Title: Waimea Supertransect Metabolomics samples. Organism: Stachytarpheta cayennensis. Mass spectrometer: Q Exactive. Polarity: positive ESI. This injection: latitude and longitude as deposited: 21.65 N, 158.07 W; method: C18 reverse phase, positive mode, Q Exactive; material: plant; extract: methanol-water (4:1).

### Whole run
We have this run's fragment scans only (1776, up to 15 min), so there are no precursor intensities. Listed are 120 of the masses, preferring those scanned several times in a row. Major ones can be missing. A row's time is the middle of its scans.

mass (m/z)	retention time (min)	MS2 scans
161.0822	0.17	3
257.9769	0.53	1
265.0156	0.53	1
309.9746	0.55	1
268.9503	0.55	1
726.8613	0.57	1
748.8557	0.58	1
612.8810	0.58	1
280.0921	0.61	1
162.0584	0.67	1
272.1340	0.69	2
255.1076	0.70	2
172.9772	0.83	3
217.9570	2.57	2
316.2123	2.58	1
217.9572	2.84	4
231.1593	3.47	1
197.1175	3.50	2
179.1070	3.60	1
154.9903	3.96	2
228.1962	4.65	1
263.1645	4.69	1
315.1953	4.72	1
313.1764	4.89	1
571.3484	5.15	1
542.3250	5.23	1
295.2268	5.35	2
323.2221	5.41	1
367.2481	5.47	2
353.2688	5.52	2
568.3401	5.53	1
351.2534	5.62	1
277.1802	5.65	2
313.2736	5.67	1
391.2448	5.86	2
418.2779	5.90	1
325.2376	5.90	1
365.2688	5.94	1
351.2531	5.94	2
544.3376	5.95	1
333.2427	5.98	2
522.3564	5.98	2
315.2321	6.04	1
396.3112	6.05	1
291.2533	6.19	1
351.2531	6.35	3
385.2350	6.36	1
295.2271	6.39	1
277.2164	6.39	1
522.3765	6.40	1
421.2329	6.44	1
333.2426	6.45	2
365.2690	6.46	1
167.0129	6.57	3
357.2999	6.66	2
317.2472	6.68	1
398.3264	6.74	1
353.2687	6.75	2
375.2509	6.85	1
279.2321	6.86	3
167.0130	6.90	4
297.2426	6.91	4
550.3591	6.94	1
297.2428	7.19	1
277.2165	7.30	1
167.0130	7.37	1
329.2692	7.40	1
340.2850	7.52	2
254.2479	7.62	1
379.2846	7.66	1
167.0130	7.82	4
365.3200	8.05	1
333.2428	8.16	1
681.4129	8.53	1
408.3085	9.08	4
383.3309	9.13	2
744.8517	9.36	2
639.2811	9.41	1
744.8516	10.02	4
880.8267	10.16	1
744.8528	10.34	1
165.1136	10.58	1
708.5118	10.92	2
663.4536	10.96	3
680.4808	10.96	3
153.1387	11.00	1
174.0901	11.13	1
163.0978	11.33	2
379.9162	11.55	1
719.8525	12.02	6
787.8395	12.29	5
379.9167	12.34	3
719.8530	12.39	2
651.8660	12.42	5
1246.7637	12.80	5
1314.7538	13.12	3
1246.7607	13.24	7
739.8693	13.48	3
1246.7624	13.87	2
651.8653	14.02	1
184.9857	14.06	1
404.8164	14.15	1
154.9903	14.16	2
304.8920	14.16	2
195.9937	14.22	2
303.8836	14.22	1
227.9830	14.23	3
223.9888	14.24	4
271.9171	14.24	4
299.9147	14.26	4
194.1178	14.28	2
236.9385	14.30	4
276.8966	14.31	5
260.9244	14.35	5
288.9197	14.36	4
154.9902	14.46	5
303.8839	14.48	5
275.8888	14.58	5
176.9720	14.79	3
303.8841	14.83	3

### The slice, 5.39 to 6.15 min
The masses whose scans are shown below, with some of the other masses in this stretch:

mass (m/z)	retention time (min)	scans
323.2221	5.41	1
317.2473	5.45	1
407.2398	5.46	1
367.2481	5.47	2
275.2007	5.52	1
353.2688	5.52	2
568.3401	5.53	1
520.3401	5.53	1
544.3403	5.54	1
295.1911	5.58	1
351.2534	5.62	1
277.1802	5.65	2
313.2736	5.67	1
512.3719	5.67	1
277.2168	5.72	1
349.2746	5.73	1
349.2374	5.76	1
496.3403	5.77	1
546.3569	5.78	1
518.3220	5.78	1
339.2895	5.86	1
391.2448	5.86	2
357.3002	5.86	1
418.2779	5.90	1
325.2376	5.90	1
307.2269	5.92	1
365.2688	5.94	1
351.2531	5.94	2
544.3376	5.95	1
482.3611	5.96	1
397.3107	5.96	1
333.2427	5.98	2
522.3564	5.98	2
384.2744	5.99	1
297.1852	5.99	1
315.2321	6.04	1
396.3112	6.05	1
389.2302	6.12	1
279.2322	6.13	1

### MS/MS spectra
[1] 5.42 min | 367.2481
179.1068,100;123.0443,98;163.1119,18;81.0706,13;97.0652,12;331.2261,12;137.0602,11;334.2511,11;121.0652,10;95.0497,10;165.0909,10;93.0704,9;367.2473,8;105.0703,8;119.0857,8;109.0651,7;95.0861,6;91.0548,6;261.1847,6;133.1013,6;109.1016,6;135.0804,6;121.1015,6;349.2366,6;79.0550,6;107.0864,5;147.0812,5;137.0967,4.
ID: Peaks explained: 179.1068 C11H15O2+, 123.0443 C7H7O2+. Ion formula C21H35O5+; adduct and structure open.

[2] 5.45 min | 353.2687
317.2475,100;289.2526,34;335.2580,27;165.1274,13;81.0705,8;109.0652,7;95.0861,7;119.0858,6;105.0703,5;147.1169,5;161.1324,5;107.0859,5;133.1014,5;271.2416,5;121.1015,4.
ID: Precursor loses 2 H2O to 317.2475, CH2O2 + H2O to 289.2526. Assigned ions: 165.1274 C11H17O+, 119.0858 C9H11+, 109.0652 C7H9O+, 105.0703 C8H9+, 95.0861 C7H11+, 81.0705 C6H9+. C21H37O4+; most likely C21H36O4 as [M+H]+. No structure assigned.

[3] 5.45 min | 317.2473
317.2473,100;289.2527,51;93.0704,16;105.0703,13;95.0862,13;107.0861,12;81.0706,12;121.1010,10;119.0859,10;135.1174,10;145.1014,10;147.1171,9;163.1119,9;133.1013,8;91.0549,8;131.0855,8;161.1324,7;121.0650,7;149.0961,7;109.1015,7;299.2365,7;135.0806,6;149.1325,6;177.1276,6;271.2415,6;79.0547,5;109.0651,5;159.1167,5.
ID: Elutes with scan 2, and the two masses fit one molecule, C21H36O4, as [M+H]+ there and [M+H-2H2O]+ here. So this ion is probably C21H33O2+.

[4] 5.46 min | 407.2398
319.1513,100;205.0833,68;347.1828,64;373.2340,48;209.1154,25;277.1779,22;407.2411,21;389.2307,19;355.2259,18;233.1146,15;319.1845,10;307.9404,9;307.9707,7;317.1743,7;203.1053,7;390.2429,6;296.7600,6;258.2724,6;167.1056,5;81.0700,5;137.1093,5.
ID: Precursor loses H2O to 389.2307. Formula candidates: C18H35N2O8+, score 0.36.

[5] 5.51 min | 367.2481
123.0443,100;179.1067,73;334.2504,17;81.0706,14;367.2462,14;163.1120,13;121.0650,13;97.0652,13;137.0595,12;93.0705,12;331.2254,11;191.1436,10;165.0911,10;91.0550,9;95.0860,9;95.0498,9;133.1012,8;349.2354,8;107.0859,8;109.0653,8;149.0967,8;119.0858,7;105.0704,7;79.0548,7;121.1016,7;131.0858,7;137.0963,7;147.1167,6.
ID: Assigned ions: 179.1067 C11H15O2+, 163.1120 C11H15O+, 123.0443 C7H7O2+, 81.0706 C6H9+. Ion formula C21H35O5+; adduct and structure open.

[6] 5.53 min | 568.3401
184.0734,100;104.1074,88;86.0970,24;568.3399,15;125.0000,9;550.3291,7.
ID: Fragment formulas: 184.0734 C5H15NO4P+, 125.0000 C2H6O4P+, 104.1074 C5H14NO+, 86.0970 C5H12N+. lysophosphatidylcholine; LPC 22:6; C30H50NO7P; [M+H]+. Double-bond position and branching are not determined.

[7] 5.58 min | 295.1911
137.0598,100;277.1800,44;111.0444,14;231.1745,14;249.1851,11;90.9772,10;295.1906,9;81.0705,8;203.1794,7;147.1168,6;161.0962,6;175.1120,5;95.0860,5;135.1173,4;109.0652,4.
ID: Fragments: 277.1800 C17H25O3+, 137.0598 C8H9O2+, 111.0444 C6H7O2+. C17H27O4+; most likely C17H26O4 as [M+H]+. No structure assigned.

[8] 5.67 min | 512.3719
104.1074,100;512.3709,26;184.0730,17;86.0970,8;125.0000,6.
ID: Fragment formulas: 125.0000 C2H6O4P+, 104.1074 C5H14NO+, 86.0970 C5H12N+. Ion formula C25H55NO7P+; adduct and structure open. Likely class: Glycerophospholipids.

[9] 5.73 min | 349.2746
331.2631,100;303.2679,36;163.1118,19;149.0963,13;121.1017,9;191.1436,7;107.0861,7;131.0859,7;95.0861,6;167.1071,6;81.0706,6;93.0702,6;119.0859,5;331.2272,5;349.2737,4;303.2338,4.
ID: Assigned product ions: 163.1118 C11H15O+, 149.0963 C10H13O+. Ion formula C22H37O3+; adduct and structure open.

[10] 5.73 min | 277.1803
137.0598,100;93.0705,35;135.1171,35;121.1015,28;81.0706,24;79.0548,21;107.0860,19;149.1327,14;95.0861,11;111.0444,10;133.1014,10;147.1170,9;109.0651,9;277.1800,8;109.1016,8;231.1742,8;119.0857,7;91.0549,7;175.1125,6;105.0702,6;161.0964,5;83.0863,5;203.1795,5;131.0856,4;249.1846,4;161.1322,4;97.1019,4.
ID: Appears at about the same time as scan 7, and the two masses fit one molecule, C17H26O4, as [M+H]+ there and [M+H-H2O]+ here. The ion is then C17H25O3+.

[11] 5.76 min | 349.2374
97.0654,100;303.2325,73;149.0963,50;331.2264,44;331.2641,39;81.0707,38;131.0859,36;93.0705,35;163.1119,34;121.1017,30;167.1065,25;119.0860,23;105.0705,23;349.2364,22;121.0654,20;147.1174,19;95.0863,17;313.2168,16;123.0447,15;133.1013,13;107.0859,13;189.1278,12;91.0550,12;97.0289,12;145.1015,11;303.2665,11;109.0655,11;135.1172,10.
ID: Assigned product ions: 303.2325 C20H31O2+, 149.0963 C10H13O+, 97.0654 C6H9O+, 81.0707 C6H9+. Ion formula C21H33O4+; adduct and structure open.

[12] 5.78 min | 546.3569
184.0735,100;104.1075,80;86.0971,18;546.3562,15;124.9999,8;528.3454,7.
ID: Assigned product ions: 184.0735 C5H15NO4P+, 104.1075 C5H14NO+. lysophosphatidylcholine; LPC 20:3; C28H52NO7P; [M+H]+. The chain is known only by its carbons and double bonds.

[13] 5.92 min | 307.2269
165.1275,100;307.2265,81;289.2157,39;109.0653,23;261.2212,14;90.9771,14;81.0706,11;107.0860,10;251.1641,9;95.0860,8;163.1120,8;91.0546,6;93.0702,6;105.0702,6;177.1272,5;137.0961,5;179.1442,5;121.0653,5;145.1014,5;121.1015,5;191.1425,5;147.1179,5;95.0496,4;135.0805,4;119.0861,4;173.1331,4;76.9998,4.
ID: Assigned product ions: 165.1275 C11H17O+, 163.1120 C11H15O+, 109.0653 C7H9O+, 107.0860 C8H11+, 95.0860 C7H11+, 81.0706 C6H9+. Ion formula C19H31O3+; adduct and structure open.

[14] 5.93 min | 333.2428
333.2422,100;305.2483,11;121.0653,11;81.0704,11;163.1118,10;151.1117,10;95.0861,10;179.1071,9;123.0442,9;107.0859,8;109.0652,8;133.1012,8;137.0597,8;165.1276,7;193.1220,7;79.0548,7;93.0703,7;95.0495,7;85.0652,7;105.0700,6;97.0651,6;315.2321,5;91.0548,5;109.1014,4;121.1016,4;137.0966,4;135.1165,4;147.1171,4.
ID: Fragment formulas: 305.2483 C20H33O2+, 121.0653 C8H9O+. Ion formula C21H33O3+; adduct and structure open.

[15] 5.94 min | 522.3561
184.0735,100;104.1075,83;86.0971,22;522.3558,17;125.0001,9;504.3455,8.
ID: Assigned product ions: 184.0735 C5H15NO4P+, 125.0001 C2H6O4P+, 104.1075 C5H14NO+, 86.0971 C5H12N+. Level 3: LPC 18:1 | C26H52NO7P | [M+H]+.

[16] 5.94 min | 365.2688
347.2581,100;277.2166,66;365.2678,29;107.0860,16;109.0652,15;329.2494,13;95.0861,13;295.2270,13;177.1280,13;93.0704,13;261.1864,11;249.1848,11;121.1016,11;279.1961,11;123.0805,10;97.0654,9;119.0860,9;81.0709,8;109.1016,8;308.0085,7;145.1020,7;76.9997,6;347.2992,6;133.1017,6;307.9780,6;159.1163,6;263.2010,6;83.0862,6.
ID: Precursor loses 2 H2O to 329.2494. Fragment formulas: 277.2166 C18H29O2+, 109.0652 C7H9O+, 107.0860 C8H11+. Ion formula C22H37O4+; adduct and structure open.

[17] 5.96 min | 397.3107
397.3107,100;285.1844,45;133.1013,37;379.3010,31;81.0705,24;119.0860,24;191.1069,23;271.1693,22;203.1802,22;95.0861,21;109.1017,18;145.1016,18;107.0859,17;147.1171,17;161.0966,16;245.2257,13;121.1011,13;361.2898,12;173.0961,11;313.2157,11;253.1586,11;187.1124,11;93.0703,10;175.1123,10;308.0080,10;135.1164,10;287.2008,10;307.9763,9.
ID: Precursor loses H2O to 379.3010, 2 H2O to 361.2898. Tentative composition C27H41O2+. Another ion of the same compound would help confirm this.

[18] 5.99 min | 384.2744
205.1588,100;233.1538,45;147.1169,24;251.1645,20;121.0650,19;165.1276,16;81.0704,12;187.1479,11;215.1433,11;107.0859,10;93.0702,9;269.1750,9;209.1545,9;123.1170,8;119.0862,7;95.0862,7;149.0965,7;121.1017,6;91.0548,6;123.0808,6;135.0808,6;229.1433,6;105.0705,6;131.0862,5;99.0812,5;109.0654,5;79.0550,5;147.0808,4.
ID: Fragment formulas: 205.1588 C14H21O+, 147.1169 C11H15+. Tentative composition C21H38NO5+.

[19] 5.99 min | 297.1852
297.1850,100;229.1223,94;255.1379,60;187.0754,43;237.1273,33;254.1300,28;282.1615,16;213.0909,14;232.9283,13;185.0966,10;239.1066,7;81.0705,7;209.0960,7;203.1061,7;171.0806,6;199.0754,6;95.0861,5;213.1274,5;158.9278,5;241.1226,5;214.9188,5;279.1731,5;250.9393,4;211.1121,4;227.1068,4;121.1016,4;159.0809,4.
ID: Assigned product ions: 239.1066 C16H15O2+, 229.1223 C15H17O2+, 209.0960 C15H13O+, 187.0754 C12H11O2+, 185.0966 C13H13O+, 81.0705 C6H9+. Ion formula C20H25O2+; adduct and structure open.
Ranked candidates for C20H24O2 [M+H]+:
- Saprorthoquinone, CC(C)=CCCc1c(C)ccc2c1C(=O)C(=O)C(C(C)C)=C2 (0.08)
- Sahandol, CC(C)=CC1Cc2c(C)ccc3cc(C(C)C)c(O)c(c23)O1 (0.06)
- none of these (0.86)

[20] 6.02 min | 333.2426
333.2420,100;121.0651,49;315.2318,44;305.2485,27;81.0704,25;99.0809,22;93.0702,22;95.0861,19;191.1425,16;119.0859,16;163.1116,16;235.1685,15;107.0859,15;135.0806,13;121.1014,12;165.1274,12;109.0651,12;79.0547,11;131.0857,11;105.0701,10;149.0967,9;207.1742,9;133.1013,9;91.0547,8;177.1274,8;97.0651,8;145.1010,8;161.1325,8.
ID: Fragment formulas: 305.2485 C20H33O2+, 121.0651 C8H9O+, 99.0809 C6H11O+, 81.0704 C6H9+. Ion formula C21H33O3+; adduct and structure open.

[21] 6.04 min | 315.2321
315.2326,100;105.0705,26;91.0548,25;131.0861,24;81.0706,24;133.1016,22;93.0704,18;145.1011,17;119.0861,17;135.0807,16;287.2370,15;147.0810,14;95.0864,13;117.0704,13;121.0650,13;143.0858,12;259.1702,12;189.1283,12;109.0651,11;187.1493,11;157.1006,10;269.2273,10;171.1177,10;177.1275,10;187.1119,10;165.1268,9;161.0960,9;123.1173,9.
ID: Peaks explained: 131.0861 C10H11+, 105.0705 C8H9+, 91.0548 C7H7+, 81.0706 C6H9+. Ion formula C21H31O2+; adduct and structure open.

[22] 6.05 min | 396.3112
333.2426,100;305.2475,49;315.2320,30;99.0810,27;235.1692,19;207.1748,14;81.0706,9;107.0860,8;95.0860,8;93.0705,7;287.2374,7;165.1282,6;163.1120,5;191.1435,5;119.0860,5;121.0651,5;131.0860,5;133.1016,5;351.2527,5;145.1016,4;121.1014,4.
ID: Fragment formulas: 333.2426 C21H33O3+, 315.2320 C21H31O2+, 207.1748 C14H23O+, 107.0860 C8H11+, 99.0810 C6H11O+, 81.0706 C6H9+. C23H42NO4+; most likely C23H38O4 as [M+NH4]+. No structure assigned.

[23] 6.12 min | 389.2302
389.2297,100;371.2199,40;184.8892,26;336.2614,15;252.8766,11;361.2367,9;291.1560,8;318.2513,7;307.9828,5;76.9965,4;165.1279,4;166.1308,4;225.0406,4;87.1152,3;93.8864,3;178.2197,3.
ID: Precursor loses H2O to 371.2199, CO to 361.2367. Fragment formulas: 371.2199 C21H32NaO4+, 361.2367 C20H34NaO4+. C21H34NaO5+; most likely C21H34O5 as [M+Na]+. No structure assigned.

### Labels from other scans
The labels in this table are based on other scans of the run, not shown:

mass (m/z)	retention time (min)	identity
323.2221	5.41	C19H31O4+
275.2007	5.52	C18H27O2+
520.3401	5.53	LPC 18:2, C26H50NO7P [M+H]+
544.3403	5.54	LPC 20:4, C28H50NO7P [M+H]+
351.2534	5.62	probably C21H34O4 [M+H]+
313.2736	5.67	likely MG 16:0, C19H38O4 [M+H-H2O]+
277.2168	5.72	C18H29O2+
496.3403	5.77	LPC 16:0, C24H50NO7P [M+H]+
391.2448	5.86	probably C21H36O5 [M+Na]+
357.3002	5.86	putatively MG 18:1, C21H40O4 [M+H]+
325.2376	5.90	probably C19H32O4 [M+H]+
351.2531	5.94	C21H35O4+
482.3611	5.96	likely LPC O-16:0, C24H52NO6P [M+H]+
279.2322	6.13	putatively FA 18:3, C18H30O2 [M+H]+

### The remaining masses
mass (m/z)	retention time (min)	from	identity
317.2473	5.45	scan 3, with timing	probably [M+H-2H2O]+ of the molecule that gives 353.2688 (C21H36O4)
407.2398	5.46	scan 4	unlabelled
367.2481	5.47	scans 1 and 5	C21H35O5+
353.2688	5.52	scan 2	probably C21H36O4 [M+H]+
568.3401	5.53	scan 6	LPC 22:6, C30H50NO7P [M+H]+
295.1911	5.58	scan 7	probably C17H26O4 [M+H]+
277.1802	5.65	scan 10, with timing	probably [M+H-H2O]+ of the molecule that gives 295.1911 (C17H26O4)
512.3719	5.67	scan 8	C25H55NO7P+
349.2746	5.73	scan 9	probably C22H37O3+
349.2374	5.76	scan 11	C21H33O4+
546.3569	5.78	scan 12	LPC 20:3, C28H52NO7P [M+H]+
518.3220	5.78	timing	probably [M+Na]+ of the molecule that gives 496.3403 (LPC 16:0)
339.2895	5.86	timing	probably [M+H-H2O]+ of the molecule that gives 357.3002 (putatively MG 18:1)
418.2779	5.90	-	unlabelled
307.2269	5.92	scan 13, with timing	probably [M+H-H2O]+ of the molecule that gives 325.2376 (C19H32O4)
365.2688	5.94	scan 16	C22H37O4+
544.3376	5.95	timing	probably [M+Na]+ of the molecule that gives 522.3564 (LPC 18:1)
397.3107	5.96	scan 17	tentatively C27H41O2+
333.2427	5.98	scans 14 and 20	C21H33O3+
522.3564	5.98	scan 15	LPC 18:1, C26H52NO7P [M+H]+
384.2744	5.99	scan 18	tentatively C21H38NO5+
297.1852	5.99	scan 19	C20H25O2+
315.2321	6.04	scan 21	C21H31O2+
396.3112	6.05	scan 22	probably C23H38O4 [M+NH4]+
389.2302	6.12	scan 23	probably C21H34O5 [M+Na]+

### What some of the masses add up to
- At 5.52 min, 2 masses probably come from one molecule, C21H36O4: 353.2688 [M+H]+ and 317.2473 [M+H-2H2O]+.
- At 5.58 min, 2 masses probably come from one molecule, C17H26O4: 295.1911 [M+H]+ and 277.1802 [M+H-H2O]+.
- At 5.77 min, 2 masses probably come from one molecule, LPC 16:0 (C24H50NO7P): 496.3403 [M+H]+ and 518.3220 [M+Na]+.
- At 5.86 min, 2 masses probably come from one molecule, putatively MG 18:1 (C21H40O4): 357.3002 [M+H]+ and 339.2895 [M+H-H2O]+.
- At 5.90 min, 2 masses probably come from one molecule, C19H32O4: 325.2376 [M+H]+ and 307.2269 [M+H-H2O]+.
- At 5.98 min, 2 masses probably come from one molecule, LPC 18:1 (C26H52NO7P): 522.3564 [M+H]+ and 544.3376 [M+Na]+.